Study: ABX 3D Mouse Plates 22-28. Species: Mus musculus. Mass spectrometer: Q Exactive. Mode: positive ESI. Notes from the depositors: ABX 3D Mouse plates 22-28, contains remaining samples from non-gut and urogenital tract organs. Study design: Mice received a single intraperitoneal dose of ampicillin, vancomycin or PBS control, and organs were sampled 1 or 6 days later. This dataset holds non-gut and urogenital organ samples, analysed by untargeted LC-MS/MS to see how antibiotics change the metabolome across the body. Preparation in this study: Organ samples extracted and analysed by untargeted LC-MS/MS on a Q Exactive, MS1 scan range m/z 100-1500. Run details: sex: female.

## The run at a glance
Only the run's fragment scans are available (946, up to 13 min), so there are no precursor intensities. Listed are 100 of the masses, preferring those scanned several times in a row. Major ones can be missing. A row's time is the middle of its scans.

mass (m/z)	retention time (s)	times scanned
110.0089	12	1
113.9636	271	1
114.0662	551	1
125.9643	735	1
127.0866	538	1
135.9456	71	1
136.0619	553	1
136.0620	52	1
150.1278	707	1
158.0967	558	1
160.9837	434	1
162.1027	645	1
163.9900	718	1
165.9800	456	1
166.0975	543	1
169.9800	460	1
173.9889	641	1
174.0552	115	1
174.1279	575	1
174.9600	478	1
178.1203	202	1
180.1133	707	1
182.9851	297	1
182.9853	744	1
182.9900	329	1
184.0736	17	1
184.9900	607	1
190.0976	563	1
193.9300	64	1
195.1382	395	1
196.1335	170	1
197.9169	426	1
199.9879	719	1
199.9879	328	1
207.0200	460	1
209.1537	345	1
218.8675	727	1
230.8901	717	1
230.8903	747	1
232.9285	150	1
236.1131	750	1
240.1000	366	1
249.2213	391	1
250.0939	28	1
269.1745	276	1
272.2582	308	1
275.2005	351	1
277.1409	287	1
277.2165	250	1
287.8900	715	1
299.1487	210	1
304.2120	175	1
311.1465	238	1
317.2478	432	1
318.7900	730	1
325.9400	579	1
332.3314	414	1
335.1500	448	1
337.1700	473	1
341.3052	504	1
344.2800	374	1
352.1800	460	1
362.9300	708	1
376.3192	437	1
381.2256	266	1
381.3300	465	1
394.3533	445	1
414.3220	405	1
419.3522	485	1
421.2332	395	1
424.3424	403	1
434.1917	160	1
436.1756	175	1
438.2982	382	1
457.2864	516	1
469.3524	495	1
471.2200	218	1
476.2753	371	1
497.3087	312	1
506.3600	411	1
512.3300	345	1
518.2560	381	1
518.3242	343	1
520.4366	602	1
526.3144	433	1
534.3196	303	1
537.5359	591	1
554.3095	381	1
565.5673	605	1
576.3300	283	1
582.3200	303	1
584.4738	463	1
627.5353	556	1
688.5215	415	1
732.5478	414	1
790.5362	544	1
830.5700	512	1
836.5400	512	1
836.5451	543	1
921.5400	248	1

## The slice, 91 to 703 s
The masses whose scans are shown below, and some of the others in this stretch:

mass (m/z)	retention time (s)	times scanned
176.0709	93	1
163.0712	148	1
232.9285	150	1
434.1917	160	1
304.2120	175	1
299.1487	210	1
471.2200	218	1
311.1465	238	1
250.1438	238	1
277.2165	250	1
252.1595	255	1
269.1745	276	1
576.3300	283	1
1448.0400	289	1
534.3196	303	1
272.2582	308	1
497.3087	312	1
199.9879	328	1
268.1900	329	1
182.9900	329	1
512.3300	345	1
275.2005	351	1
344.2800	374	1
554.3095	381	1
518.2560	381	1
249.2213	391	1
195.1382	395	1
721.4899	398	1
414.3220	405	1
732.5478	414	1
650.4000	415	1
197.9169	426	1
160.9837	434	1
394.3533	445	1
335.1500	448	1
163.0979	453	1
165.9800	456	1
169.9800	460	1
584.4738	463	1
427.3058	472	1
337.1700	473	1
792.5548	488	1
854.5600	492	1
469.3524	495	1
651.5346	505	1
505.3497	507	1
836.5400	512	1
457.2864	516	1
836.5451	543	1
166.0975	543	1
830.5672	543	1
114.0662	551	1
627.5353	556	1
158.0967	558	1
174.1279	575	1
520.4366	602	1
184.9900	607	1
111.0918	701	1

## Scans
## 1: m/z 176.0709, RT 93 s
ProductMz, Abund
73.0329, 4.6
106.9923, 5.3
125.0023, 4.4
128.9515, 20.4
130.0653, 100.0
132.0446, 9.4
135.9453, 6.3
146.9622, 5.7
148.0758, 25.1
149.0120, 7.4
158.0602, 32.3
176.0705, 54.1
Ion C10H10NO2+, likely [M+H]+ of C10H9NO2; structure open. Confidence 0.80.
Fragment ions: m/z 176.0705 C10H10NO2+ (precursor); m/z 158.0602 C10H8NO+ (H2O lost); m/z 148.0758 C9H10NO+ (CO lost); m/z 132.0446 C8H6NO+ (C2H4O lost); m/z 130.0653 C9H8N+ (CH2O2 lost)
Ranked candidates for C10H9NO2 [M+H]+: 4,5-dihydro-1H-1-benzazepine-2,3-dione, O=C1CCc2ccccc2NC1=O: 7%; Indole-3-acetic acid, O=C(O)Cc1c[nH]c2ccccc12: 3%; other: 90%

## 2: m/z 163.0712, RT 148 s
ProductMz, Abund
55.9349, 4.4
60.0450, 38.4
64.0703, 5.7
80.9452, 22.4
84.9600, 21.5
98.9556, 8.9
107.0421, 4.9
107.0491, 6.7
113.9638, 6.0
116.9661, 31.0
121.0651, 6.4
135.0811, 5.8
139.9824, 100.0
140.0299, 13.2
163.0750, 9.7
Ion C5H11N2O4+, likely [M+H]+ of C5H10N2O4; structure open. Some main peaks are unassigned, so the spectrum may be mixed.

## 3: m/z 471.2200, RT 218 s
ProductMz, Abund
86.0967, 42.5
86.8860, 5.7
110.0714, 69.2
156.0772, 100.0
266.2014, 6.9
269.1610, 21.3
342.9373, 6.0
Ion C19H31N6O8+, likely [M+H]+ of C19H30N6O8; structure open. Confidence 0.87. Class: Polypeptides.
Fragment ions: m/z 269.1610 C12H21N4O3+; m/z 156.0772 C6H10N3O2+; m/z 110.0714 C5H8N3+; m/z 86.0967 C5H12N+
Ranked candidates for C19H30N6O8 [M+H]+: CC(C)CC(NC(=O)C(CC(=O)O)NC(=O)C(N)CO)C(=O)NC(Cc1cnc[nH]1)C(=O)O (in silico): 5%; CCC(C)C(NC(=O)C(CC(=O)O)NC(=O)C(N)CO)C(=O)NC(Cc1cnc[nH]1)C(=O)O (in silico): 5%; other: 90%

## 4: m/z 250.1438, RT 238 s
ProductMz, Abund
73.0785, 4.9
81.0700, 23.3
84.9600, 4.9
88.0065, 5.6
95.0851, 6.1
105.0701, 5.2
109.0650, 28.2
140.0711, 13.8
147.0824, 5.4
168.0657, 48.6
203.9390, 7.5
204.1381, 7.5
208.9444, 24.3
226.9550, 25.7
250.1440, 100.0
Composition C14H20NO3+; not identified further. A better scan would help confirm this. Confidence 0.97.
Fragment ions: m/z 250.1440 C14H20NO3+ (precursor); m/z 204.1381 C13H18NO+ (CH2O2 lost); m/z 168.0657 C8H10NO3+ (C6H10 lost); m/z 140.0711 C7H10NO2+; m/z 109.0650 C7H9O+; m/z 105.0701 C8H9+; m/z 95.0851 C7H11+; m/z 81.0700 C6H9+

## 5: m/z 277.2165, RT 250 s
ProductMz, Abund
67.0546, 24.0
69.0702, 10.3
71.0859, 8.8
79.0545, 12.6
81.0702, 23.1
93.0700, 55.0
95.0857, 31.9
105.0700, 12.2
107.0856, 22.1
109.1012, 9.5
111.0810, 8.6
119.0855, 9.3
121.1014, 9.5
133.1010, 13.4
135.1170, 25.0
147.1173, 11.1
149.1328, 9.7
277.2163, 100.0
Likely the lipid FA 18:3;O (C18H30O3, [M+H-H2O]+). Confidence 0.70.
Fragment ions: m/z 277.2163 C18H29O2+ (precursor); m/z 149.1328 C11H17+; m/z 147.1173 C11H15+; m/z 135.1170 C10H15+; m/z 133.1010 C10H13+; m/z 121.1014 C9H13+; m/z 119.0855 C9H11+; m/z 111.0810 C7H11O+; m/z 109.1012 C8H13+; m/z 107.0856 C8H11+; m/z 105.0700 C8H9+; m/z 95.0857 C7H11+; m/z 93.0700 C7H9+; m/z 81.0702 C6H9+; m/z 79.0545 C6H7+; m/z 71.0859 C5H11+; m/z 69.0702 C5H9+; m/z 67.0546 C5H7+

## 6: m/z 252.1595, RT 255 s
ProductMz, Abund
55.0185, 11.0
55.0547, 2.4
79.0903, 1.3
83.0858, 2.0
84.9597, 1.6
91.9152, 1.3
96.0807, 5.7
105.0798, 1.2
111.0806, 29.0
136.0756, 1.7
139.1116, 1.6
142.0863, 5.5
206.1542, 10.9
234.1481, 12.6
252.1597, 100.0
Ion C14H22NO3+, likely [M+H]+ of C14H21NO3; structure open. Confidence 0.82.
Fragment ions: m/z 252.1597 C14H22NO3+ (precursor); m/z 206.1542 C13H20NO+ (CH2O2 lost); m/z 142.0863 C7H12NO2+; m/z 139.1116 C9H15O+; m/z 136.0756 C8H10NO+; m/z 111.0806 C7H11O+; m/z 96.0807 C6H10N+; m/z 83.0858 C6H11+; m/z 55.0547 C4H7+; m/z 55.0185 C3H3O+

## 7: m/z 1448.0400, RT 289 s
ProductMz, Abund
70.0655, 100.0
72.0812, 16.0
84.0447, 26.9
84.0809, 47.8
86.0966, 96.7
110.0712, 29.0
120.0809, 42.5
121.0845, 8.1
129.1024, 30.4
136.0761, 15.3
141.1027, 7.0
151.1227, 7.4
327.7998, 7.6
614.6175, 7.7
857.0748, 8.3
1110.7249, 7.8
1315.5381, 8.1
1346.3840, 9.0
Fragments with one fitting formula: 151.1227 C9H15N2+, 141.1027 C7H13N2O+, 136.0761 C8H10NO+, 129.1024 C6H13N2O+, 120.0809 C8H10N+, 110.0712 C5H8N3+, 86.0966 C5H12N+, 84.0809 C5H10N+, 84.0447 C4H6NO+, 72.0812 C4H10N+, 70.0655 C4H8N+.

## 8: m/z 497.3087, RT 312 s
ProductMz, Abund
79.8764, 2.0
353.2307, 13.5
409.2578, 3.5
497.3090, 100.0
Best ion formula, uncertain: C25H46NaO8+. Confidence 0.68.
Fragment ions: m/z 497.3090 C25H46NaO8+ (precursor); m/z 353.2307 C18H34NaO5+

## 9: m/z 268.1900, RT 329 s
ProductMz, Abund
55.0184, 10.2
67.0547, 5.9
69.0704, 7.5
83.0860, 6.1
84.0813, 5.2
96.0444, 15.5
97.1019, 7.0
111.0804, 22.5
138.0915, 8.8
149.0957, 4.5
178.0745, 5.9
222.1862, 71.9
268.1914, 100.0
Ion C15H26NO3+, likely [M+H]+ of C15H25NO3; structure open. Confidence 0.83. Class: Carboxylic acids and derivatives.
Fragment ions: m/z 268.1914 C15H26NO3+ (precursor); m/z 222.1862 C14H24NO+ (CH2O2 lost); m/z 149.0957 C10H13O+; m/z 138.0915 C8H12NO+; m/z 111.0804 C7H11O+; m/z 97.1019 C7H13+; m/z 96.0444 C5H6NO+; m/z 84.0813 C5H10N+; m/z 83.0860 C6H11+; m/z 69.0704 C5H9+; m/z 67.0547 C5H7+; m/z 55.0184 C3H3O+

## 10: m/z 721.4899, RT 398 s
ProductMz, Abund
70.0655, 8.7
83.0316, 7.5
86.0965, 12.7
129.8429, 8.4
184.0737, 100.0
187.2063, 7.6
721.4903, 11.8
Fragments with one fitting formula: 86.0965 C5H12N+, 70.0655 C4H8N+.

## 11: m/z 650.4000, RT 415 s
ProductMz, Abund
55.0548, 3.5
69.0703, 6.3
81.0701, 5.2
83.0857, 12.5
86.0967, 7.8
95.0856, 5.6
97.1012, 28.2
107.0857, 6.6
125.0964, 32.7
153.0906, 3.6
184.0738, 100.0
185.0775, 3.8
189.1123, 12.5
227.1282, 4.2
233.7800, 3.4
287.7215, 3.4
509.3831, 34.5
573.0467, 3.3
Fragments with one fitting formula: 125.0964 C8H13O+, 107.0857 C8H11+, 97.1012 C7H13+, 95.0856 C7H11+, 86.0967 C5H12N+, 83.0857 C6H11+, 81.0701 C6H9+, 69.0703 C5H9+.

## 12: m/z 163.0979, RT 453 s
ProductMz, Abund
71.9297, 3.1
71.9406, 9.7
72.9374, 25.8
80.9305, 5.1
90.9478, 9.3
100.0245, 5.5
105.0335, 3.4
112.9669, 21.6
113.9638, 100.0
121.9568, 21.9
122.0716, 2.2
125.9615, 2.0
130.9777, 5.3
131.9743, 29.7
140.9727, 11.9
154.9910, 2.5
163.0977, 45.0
Best ion formula, uncertain: C8H11N4+. The call may need more than this one scan. Some main peaks are unassigned, so the spectrum may be mixed.

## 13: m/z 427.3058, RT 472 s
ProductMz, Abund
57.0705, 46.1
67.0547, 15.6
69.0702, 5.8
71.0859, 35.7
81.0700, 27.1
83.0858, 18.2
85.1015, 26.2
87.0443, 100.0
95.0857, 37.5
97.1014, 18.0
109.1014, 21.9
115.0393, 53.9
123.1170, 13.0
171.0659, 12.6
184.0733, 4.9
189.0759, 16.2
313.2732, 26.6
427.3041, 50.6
Best ion formula, uncertain: C24H43O6+.
Fragment ions: m/z 427.3041 C24H43O6+ (precursor); m/z 313.2732 C19H37O3+; m/z 189.0759 C8H13O5+; m/z 171.0659 C8H11O4+; m/z 123.1170 C9H15+; m/z 115.0393 C5H7O3+; m/z 109.1014 C8H13+; m/z 97.1014 C7H13+; m/z 95.0857 C7H11+; m/z 87.0443 C4H7O2+; m/z 85.1015 C6H13+; m/z 83.0858 C6H11+; m/z 81.0700 C6H9+; m/z 71.0859 C5H11+; m/z 69.0702 C5H9+; m/z 67.0547 C5H7+; m/z 57.0705 C4H9+

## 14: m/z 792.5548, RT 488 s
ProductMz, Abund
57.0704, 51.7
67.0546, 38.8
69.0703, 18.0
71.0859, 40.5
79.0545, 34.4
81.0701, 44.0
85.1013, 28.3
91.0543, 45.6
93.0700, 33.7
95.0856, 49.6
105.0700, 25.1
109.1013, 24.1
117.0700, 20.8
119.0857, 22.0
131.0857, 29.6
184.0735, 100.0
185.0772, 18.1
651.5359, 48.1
Best ion formula, uncertain: C45H79NO8P+. Confidence 0.85. Class: Glycerophospholipids.
Fragment ions: m/z 651.5359 C43H71O4+; m/z 184.0735 C5H15NO4P+; m/z 131.0857 C10H11+; m/z 119.0857 C9H11+; m/z 117.0700 C9H9+; m/z 109.1013 C8H13+; m/z 105.0700 C8H9+; m/z 95.0856 C7H11+; m/z 93.0700 C7H9+; m/z 91.0543 C7H7+; m/z 85.1013 C6H13+; m/z 81.0701 C6H9+; m/z 79.0545 C6H7+; m/z 71.0859 C5H11+; m/z 69.0703 C5H9+; m/z 67.0546 C5H7+; m/z 57.0704 C4H9+

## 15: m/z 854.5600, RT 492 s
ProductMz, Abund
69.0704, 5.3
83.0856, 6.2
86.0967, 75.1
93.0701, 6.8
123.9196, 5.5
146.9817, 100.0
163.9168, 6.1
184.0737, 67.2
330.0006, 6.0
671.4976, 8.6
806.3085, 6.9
Fragments with one fitting formula: 93.0701 C7H9+, 86.0967 C5H12N+, 83.0856 C6H11+, 69.0704 C5H9+.

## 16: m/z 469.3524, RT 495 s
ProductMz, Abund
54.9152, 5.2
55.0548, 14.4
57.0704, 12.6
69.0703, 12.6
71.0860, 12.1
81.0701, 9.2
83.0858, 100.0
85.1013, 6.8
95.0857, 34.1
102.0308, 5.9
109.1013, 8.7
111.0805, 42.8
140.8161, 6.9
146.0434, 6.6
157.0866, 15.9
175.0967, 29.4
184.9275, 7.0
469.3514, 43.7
Best ion formula, uncertain: C27H49O6+. Confidence 0.88.
Fragment ions: m/z 469.3514 C27H49O6+ (precursor); m/z 175.0967 C8H15O4+; m/z 157.0866 C8H13O3+; m/z 111.0805 C7H11O+; m/z 109.1013 C8H13+; m/z 95.0857 C7H11+; m/z 85.1013 C6H13+; m/z 83.0858 C6H11+; m/z 81.0701 C6H9+; m/z 71.0860 C5H11+; m/z 69.0703 C5H9+; m/z 57.0704 C4H9+; m/z 55.0548 C4H7+

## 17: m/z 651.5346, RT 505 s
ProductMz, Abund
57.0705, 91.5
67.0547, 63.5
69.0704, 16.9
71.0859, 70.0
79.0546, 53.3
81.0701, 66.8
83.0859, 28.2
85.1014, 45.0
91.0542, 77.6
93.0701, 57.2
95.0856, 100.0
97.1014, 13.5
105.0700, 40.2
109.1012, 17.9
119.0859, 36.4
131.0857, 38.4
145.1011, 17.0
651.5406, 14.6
Best ion formula, uncertain: C43H71O4+.
Fragment ions: m/z 651.5406 C43H71O4+ (precursor); m/z 145.1011 C11H13+; m/z 131.0857 C10H11+; m/z 119.0859 C9H11+; m/z 109.1012 C8H13+; m/z 105.0700 C8H9+; m/z 97.1014 C7H13+; m/z 95.0856 C7H11+; m/z 93.0701 C7H9+; m/z 91.0542 C7H7+; m/z 85.1014 C6H13+; m/z 83.0859 C6H11+; m/z 81.0701 C6H9+; m/z 79.0546 C6H7+; m/z 71.0859 C5H11+; m/z 69.0704 C5H9+; m/z 67.0547 C5H7+; m/z 57.0705 C4H9+

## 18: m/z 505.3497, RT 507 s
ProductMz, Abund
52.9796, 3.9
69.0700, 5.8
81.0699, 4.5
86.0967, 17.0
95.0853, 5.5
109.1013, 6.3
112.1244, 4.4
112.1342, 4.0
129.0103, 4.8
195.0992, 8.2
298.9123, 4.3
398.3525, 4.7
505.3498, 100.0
Fragments with one fitting formula: 109.1013 C8H13+, 95.0853 C7H11+, 86.0967 C5H12N+, 81.0699 C6H9+, 69.0700 C5H9+.

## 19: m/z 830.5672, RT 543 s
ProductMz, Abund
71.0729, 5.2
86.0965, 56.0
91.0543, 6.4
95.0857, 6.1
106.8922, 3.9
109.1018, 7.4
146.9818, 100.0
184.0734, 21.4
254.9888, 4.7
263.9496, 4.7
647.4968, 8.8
Ion C46H82NNaO8P+, likely [M+Na]+ of C46H82NO8P; structure open. Confidence 0.88. Class: Glycerophospholipids.
Fragment ions: m/z 146.9818 C2H5NaO4P+; m/z 109.1018 C8H13+; m/z 95.0857 C7H11+; m/z 91.0543 C7H7+; m/z 86.0965 C5H12N+

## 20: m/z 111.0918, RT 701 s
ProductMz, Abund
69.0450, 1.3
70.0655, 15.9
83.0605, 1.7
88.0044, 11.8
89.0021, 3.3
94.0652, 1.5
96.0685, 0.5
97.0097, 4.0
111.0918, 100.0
Composition C6H11N2+; not identified further.

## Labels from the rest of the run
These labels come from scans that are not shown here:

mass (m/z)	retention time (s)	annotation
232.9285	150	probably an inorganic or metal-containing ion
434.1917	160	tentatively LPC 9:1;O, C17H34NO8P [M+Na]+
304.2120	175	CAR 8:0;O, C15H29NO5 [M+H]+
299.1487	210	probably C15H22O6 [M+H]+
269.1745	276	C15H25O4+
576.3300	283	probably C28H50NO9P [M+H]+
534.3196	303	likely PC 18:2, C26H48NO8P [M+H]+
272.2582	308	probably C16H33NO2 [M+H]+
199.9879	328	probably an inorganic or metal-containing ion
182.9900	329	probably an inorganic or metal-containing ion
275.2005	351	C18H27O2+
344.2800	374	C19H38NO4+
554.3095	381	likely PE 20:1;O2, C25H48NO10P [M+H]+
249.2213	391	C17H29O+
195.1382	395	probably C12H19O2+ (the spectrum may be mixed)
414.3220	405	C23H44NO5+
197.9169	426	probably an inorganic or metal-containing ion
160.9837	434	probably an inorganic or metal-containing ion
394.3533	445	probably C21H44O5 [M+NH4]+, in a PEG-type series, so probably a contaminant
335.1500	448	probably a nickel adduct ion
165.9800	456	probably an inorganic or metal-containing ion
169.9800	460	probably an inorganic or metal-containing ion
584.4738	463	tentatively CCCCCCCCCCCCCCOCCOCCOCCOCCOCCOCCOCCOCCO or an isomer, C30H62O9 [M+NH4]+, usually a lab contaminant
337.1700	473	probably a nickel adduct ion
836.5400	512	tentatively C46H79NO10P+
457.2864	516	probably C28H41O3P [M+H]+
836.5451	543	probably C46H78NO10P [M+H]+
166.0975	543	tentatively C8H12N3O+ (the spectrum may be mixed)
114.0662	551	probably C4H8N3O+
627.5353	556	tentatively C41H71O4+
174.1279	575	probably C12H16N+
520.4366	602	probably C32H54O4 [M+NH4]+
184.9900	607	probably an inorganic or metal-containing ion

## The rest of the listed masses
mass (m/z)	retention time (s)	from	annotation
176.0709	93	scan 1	probably C10H9NO2 [M+H]+
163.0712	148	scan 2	probably C5H10N2O4 [M+H]+ (the spectrum may be mixed)
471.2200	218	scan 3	probably C19H30N6O8 [M+H]+
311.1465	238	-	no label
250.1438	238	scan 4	probably C14H20NO3+
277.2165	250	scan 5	likely FA 18:3;O, C18H30O3 [M+H-H2O]+
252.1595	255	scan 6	probably C14H21NO3 [M+H]+
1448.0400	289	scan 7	no label
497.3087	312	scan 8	tentatively C25H46NaO8+
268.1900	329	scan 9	probably C15H25NO3 [M+H]+
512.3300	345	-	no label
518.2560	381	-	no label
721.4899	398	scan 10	no label
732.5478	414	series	probably a PEG-type polymer or detergent, one of a series with steps of C2H4O
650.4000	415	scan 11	no label
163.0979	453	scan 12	tentatively C8H11N4+ (the spectrum may be mixed)
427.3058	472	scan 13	tentatively C24H43O6+
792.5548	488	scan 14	tentatively C45H79NO8P+
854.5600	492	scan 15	no label
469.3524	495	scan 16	tentatively C27H49O6+
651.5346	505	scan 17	tentatively C43H71O4+
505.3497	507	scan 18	no label
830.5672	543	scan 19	probably C46H82NO8P [M+Na]+
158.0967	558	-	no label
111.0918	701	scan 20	probably C6H11N2+